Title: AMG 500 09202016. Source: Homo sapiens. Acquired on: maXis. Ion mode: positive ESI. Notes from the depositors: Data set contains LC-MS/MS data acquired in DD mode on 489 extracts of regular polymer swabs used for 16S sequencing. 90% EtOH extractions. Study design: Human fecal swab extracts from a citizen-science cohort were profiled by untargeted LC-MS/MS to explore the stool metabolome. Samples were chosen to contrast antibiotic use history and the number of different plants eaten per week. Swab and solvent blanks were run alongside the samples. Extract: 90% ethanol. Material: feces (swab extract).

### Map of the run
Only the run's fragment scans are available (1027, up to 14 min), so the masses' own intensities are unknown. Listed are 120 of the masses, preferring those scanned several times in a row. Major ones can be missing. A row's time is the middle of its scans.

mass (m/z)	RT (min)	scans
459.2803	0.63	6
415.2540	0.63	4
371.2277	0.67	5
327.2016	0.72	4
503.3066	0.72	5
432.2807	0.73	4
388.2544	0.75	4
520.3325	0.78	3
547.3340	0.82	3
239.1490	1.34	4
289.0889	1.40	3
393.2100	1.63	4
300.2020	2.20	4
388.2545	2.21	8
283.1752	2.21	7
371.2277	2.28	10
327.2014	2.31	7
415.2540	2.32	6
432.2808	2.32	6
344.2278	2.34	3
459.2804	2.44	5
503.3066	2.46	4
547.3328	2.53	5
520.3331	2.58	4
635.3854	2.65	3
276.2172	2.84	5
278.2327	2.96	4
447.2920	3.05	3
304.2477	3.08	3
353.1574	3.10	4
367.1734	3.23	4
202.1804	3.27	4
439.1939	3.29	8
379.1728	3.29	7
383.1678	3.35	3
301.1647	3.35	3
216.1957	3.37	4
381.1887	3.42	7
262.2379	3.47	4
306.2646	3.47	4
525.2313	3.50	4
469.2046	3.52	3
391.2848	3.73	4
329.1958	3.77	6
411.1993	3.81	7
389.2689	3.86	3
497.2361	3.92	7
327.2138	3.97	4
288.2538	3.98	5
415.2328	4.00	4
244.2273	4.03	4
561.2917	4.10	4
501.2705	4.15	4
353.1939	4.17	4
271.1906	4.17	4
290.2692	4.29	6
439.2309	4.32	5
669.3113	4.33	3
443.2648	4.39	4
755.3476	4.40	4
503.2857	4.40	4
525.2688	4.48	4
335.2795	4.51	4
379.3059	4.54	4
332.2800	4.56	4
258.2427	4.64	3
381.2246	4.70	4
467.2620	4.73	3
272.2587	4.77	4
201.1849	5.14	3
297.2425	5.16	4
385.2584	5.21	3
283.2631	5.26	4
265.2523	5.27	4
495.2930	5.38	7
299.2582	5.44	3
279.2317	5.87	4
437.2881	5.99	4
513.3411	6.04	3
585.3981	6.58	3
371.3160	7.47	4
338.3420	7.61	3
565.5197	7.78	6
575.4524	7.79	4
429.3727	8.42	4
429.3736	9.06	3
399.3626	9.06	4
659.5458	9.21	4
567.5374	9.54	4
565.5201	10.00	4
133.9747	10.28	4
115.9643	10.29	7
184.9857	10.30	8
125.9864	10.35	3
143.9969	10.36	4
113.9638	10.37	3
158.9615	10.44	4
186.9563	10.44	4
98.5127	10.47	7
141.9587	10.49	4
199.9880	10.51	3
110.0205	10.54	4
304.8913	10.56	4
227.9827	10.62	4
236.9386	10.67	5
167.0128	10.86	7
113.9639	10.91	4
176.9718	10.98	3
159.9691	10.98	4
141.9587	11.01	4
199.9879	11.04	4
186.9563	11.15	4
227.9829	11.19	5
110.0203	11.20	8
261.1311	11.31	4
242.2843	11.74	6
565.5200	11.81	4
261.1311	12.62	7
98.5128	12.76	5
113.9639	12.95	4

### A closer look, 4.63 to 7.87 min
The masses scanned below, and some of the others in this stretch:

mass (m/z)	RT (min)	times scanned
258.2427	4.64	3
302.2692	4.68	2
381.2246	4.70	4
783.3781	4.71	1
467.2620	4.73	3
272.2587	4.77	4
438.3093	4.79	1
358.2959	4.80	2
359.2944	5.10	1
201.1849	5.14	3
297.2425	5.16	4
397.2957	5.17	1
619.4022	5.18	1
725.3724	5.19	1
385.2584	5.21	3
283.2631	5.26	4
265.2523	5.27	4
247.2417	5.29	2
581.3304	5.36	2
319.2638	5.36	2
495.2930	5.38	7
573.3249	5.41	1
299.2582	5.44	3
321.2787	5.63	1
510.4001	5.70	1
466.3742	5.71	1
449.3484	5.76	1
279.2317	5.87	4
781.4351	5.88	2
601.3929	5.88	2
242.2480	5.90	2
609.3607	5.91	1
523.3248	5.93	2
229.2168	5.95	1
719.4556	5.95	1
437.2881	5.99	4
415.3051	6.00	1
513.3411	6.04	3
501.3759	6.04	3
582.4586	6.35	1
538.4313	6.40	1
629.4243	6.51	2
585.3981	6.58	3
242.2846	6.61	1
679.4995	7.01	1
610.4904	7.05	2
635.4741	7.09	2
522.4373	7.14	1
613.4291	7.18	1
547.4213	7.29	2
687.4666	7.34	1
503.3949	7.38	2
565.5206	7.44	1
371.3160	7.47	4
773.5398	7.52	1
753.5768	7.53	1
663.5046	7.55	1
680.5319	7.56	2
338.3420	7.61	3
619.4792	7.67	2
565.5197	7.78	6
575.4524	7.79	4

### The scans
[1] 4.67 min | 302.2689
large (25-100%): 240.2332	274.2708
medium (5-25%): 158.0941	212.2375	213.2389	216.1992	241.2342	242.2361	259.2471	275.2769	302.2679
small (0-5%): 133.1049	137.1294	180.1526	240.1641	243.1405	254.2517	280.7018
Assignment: Tentative composition C17H36NO3+. A better scan would help confirm this.
Structure candidates for C17H35NO3 [M+H]+, most likely first: N-[3-(2-hydroxyethoxy)propyl]dodecanamide, CCCCCCCCCCCC(=O)NCCCOCCO: 11%; not listed: 89%

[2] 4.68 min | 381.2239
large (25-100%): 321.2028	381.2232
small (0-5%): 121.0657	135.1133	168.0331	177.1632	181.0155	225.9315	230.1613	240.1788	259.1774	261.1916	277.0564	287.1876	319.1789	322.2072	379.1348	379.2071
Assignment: Tentative composition C19H34NaO6+. A better scan would help confirm this.

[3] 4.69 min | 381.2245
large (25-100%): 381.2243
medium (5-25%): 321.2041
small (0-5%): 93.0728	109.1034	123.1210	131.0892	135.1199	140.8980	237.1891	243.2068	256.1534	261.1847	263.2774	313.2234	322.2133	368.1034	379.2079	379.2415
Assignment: Tentative composition C19H34NaO6+.

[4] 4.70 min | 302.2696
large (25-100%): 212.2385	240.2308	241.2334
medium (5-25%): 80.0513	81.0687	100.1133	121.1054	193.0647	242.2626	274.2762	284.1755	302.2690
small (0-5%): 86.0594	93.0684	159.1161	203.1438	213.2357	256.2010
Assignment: Tentative composition C17H36NO3+. A better scan would help confirm this.
Structure candidates for C17H35NO3 [M+H]+, most likely first: N-[3-(2-hydroxyethoxy)propyl]dodecanamide, CCCCCCCCCCCC(=O)NCCCOCCO: 11%; not listed: 89%

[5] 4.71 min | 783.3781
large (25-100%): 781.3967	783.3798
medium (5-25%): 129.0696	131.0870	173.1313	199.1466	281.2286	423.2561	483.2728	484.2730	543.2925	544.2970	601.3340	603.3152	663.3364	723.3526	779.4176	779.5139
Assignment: Precursor loses C6H12O6 to 603.3152. Low-mass fragments fit 129.0696 C10H9+.

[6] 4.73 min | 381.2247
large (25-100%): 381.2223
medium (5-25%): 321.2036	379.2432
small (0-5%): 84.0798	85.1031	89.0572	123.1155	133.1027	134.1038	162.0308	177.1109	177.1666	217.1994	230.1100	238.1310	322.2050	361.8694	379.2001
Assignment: Precursor loses C2H4O2 to 321.2036. Low-mass fragments fit 84.0798 C5H10N+. Commonly read as 84.0798 (lysine or pipecolate immonium), though other structures fit.

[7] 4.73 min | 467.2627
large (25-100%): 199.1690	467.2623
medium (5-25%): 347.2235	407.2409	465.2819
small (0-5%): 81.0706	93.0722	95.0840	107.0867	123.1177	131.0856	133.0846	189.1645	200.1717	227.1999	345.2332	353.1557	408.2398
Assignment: Ion C23H40NaO8+, likely [M+Na]+ of C23H40O8; structure open.

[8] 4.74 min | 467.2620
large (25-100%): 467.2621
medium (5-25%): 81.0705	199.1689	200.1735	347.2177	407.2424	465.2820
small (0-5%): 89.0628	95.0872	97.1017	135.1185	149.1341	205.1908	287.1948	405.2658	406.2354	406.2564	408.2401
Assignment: Ion C23H40NaO8+, likely [M+Na]+ of C23H40O8; structure open.

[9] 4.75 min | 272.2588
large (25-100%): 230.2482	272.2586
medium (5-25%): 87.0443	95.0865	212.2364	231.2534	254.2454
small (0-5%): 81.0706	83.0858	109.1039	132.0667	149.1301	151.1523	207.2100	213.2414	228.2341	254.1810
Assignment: Tentatively N-dodecyl-N-(2-hydroxyethyl)acetamide, CCCCCCCCCCCCN(CCO)C(C)=O or a related isomer (C16H33NO2, [M+H]+). Likely class: Carboxylic acids and derivatives.

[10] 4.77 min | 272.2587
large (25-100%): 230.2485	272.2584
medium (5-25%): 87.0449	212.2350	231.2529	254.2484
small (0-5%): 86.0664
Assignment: Ion C16H34NO2+, likely [M+H]+ of C16H33NO2; structure open. A better scan would help confirm this.
Structure candidates for C16H33NO2 [M+H]+, most likely first: CC(=O)NCCCCCCCCCCCCCCO (in silico): 6%; CCCCCCCCCCCCC(CO)NC(C)=O (in silico): 4%; not listed: 90%

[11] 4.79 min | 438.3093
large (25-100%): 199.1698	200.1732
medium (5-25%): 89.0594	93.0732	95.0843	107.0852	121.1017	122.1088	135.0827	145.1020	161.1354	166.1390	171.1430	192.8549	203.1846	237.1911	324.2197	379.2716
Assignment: Low-mass fragments fit 145.1020 C11H13+, 121.1017 C9H13+, 107.0852 C8H11+, 89.0594 C4H9O2+.

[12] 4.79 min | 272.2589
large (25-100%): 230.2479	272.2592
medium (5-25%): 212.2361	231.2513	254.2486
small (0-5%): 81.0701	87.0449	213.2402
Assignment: Tentatively N-dodecyl-N-(2-hydroxyethyl)acetamide, CCCCCCCCCCCCN(CCO)C(C)=O or a related isomer (C16H33NO2, [M+H]+). Likely class: Carboxylic acids and derivatives.

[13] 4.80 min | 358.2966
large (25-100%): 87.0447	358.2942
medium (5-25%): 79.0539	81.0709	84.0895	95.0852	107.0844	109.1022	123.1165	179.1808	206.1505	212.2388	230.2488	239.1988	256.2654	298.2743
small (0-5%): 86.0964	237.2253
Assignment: Tentative composition C20H40NO4+.

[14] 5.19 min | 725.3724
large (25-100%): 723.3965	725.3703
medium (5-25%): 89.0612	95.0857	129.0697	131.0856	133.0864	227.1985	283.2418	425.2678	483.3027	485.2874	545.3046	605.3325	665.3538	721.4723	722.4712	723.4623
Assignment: Precursor loses C2H4O2 to 665.3538. Low-mass fragments fit 133.0864 C6H13O3+, 131.0856 C10H11+, 129.0697 C10H9+, 95.0857 C7H11+. Commonly read as 133.0864 (polyethylene glycol unit), though other structures fit.

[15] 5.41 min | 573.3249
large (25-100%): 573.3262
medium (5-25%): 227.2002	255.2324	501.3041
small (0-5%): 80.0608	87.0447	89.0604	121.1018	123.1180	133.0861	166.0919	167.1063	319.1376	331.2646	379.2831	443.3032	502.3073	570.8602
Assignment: Low-mass fragments fit 121.1018 C9H13+, 89.0604 C4H9O2+, 87.0447 C4H7O2+. Commonly read as 89.0604 (polyethylene glycol unit), though other structures fit.

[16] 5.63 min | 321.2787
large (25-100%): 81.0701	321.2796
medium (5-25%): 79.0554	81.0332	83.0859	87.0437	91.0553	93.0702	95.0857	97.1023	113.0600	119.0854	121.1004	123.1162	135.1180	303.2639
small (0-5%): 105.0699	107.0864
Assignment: Ion formula C21H37O2+; adduct and structure open.

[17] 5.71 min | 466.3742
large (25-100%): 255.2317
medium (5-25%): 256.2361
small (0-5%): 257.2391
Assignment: Tentatively CCCCCCCCCCCCCC(=O)OCCOCCOCCOCCOCCO or a related isomer (C24H48O7, [M+NH4]+).

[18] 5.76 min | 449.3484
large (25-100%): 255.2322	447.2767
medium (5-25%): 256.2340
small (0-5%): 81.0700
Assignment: Appears at about the same time as scan 17, and together they fit one molecule, C24H48O7, as [M+NH4]+ there and [M+H]+ here. So this ion is probably C24H49O7+.
Structure candidates for C24H48O7 [M+H]+, most likely first: CCCCCCCCCCCCCC(=O)OCCOCCOCCOCCOCCO: 46%; not listed: 54%

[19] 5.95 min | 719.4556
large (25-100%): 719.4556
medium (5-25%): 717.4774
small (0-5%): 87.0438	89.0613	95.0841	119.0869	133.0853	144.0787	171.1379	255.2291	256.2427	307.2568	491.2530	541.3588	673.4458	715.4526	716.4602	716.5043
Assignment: Low-mass fragments fit 87.0438 C4H7O2+.

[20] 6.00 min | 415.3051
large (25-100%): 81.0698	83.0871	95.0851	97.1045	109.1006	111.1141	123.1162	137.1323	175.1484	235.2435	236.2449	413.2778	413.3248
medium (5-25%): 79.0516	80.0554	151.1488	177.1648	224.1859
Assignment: Tentative composition C23H43O6+. Some main peaks are unassigned, so the spectrum may be mixed.

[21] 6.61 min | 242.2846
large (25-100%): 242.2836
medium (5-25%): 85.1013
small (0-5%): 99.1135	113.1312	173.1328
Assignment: Ion formula C16H36N+; adduct and structure open. Likely class: Organonitrogen compounds.

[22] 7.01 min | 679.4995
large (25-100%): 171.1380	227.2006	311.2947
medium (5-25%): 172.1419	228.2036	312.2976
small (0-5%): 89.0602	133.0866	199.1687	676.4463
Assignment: [M+H]+ of C36H70O11; probably CCCCCCCCCCCC(=O)OCCOCCOCCOCCOCCOCCOCCOCCOC(=O)CCCCCCC or a near isomer.

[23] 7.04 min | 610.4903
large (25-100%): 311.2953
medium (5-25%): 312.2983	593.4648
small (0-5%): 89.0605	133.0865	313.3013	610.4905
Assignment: Tentatively CCCCCCCCCCCCCCCCCC(=O)OCCOCCOCCOCCOCCOCCOCCO or a related isomer (C32H64O9, [M+NH4]+). Likely class: Fatty Acyls.

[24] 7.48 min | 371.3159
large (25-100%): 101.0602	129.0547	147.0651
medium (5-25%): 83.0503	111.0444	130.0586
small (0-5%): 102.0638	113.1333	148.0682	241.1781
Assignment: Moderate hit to Di(2-ethylhexyl) adipate, CCCCC(CC)COC(=O)CCCCC(=O)OCC(CC)CCCC; C22H42O4 as [M+H]+. The formula is firmer than the structure.

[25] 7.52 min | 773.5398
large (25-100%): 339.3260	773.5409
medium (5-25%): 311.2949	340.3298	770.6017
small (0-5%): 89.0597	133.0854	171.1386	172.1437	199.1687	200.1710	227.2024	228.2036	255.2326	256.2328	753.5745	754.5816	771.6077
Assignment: Low-mass fragments fit 171.1386 C10H19O2+, 89.0597 C4H9O2+.

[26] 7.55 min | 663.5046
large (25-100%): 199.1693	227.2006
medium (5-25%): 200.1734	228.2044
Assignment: Ion formula C36H71O10+; adduct and structure open. This ion alone may not settle the call.

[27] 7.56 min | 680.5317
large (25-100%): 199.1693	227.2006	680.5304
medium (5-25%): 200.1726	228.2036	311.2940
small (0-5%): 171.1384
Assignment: Ion C36H74NO10+, likely [M+NH4]+ of C36H70O10; structure open.
Structure candidates for C36H70O10 [M+NH4]+, most likely first: CCCCCCCCCCCC(=O)OCCOCCOCCOCCOCCOCCOCCOC(=O)CCCCCCCCC: 50%; CCCCCCCCCCCCCC(=O)OCCOCCOCCOCCOCCOCCOCCOC(=O)CCCCCCC (in silico): 6%; not listed: 44%

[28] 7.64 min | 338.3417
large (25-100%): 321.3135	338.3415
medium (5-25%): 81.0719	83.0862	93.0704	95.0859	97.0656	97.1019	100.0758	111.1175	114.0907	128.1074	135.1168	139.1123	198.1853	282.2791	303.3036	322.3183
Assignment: Ion C22H44NO+, likely [M+H]+ of C22H43NO; structure open. Likely class: Fatty Acyls.

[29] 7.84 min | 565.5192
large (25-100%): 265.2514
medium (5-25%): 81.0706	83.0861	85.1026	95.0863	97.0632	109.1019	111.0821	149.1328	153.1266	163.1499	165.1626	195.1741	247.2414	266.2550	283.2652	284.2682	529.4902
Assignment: Ion formula C36H69O4+; adduct and structure open. Likely class: Fatty Acyls.

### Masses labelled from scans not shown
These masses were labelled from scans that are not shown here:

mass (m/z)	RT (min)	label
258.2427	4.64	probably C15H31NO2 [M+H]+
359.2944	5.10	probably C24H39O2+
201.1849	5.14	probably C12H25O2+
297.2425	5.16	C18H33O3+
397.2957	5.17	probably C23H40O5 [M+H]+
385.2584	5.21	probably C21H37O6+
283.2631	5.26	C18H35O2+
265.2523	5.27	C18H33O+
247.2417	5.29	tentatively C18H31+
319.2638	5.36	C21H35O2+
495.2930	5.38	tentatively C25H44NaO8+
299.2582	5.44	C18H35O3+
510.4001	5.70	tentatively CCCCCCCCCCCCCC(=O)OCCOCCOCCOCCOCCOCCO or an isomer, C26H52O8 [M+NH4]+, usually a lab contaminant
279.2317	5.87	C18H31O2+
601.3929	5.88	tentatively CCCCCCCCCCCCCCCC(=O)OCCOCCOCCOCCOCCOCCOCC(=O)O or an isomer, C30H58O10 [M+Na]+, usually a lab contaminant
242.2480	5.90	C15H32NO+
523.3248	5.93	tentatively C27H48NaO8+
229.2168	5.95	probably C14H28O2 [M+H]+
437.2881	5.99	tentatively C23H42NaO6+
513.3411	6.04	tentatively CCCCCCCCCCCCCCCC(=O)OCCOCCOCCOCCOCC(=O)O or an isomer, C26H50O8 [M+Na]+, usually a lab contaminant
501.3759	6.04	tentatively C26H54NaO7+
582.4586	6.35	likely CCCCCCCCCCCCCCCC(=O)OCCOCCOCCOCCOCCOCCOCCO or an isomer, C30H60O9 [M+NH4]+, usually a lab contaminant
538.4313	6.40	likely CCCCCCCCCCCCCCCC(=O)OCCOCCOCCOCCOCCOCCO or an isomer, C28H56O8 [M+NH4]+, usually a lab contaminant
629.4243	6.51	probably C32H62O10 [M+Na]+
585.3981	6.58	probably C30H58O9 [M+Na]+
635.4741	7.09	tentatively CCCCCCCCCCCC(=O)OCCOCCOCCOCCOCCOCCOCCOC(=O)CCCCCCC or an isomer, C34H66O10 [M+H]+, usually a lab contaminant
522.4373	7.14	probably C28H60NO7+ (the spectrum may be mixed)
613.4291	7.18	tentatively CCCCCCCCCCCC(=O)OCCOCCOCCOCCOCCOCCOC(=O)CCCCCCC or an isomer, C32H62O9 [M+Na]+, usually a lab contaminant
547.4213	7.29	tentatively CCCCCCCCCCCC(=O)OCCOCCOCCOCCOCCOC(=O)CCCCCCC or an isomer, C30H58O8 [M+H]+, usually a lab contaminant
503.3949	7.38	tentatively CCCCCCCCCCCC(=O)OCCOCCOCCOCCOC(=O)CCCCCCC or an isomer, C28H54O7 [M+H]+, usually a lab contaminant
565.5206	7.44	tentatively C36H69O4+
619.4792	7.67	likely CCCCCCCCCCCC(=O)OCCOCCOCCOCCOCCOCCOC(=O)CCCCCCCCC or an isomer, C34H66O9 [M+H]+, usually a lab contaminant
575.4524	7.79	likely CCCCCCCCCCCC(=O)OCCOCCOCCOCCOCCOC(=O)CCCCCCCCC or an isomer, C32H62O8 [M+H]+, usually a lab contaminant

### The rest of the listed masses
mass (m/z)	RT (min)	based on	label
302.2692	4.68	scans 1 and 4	tentatively C17H36NO3+
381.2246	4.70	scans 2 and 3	tentatively C19H34NaO6+
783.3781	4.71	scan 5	no label
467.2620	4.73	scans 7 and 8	probably C23H40O8 [M+Na]+
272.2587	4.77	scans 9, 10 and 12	tentatively N-dodecyl-N-(2-hydroxyethyl)acetamide or an isomer, C16H33NO2 [M+H]+, usually a lab contaminant
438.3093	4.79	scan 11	no label
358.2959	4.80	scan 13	tentatively C20H40NO4+
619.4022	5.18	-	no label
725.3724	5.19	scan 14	no label
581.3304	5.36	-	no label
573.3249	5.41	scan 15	no label
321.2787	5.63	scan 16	C21H37O2+
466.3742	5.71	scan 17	tentatively CCCCCCCCCCCCCC(=O)OCCOCCOCCOCCOCCO or an isomer, C24H48O7 [M+NH4]+, usually a lab contaminant
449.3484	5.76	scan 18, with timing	probably [M+H]+ of the molecule that gives 466.3742 (tentatively CCCCCCCCCCCCCC(=O)OCCOCCOCCOCCOCCO or an isomer), usually a lab contaminant
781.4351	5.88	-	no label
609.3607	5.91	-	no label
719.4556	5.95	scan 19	no label
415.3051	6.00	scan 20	tentatively C23H43O6+ (the spectrum may be mixed)
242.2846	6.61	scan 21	C16H36N+
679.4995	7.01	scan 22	likely CCCCCCCCCCCC(=O)OCCOCCOCCOCCOCCOCCOCCOCCOC(=O)CCCCCCC or an isomer, C36H70O11 [M+H]+, usually a lab contaminant
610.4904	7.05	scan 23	tentatively CCCCCCCCCCCCCCCCCC(=O)OCCOCCOCCOCCOCCOCCOCCO or an isomer, C32H64O9 [M+NH4]+, usually a lab contaminant
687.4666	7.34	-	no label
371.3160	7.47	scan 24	tentatively Di(2-ethylhexyl) adipate or an isomer, C22H42O4 [M+H]+, usually a lab contaminant
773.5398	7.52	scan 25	no label
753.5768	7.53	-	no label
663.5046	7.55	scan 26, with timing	probably [M+H]+ of the molecule that gives 680.5319 (C36H70O10)
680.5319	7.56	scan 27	probably C36H70O10 [M+NH4]+
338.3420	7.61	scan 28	probably C22H43NO [M+H]+
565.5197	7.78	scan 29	C36H69O4+

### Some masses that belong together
- At 5.71 min, 2 masses probably come from one molecule, tentatively CCCCCCCCCCCCCC(=O)OCCOCCOCCOCCOCCO or an isomer (C24H48O7), usually a lab contaminant: 466.3742 [M+NH4]+ and 449.3484 [M+H]+.
- At 7.56 min, 2 masses probably come from one molecule, C36H70O10: 680.5319 [M+NH4]+ and 663.5046 [M+H]+.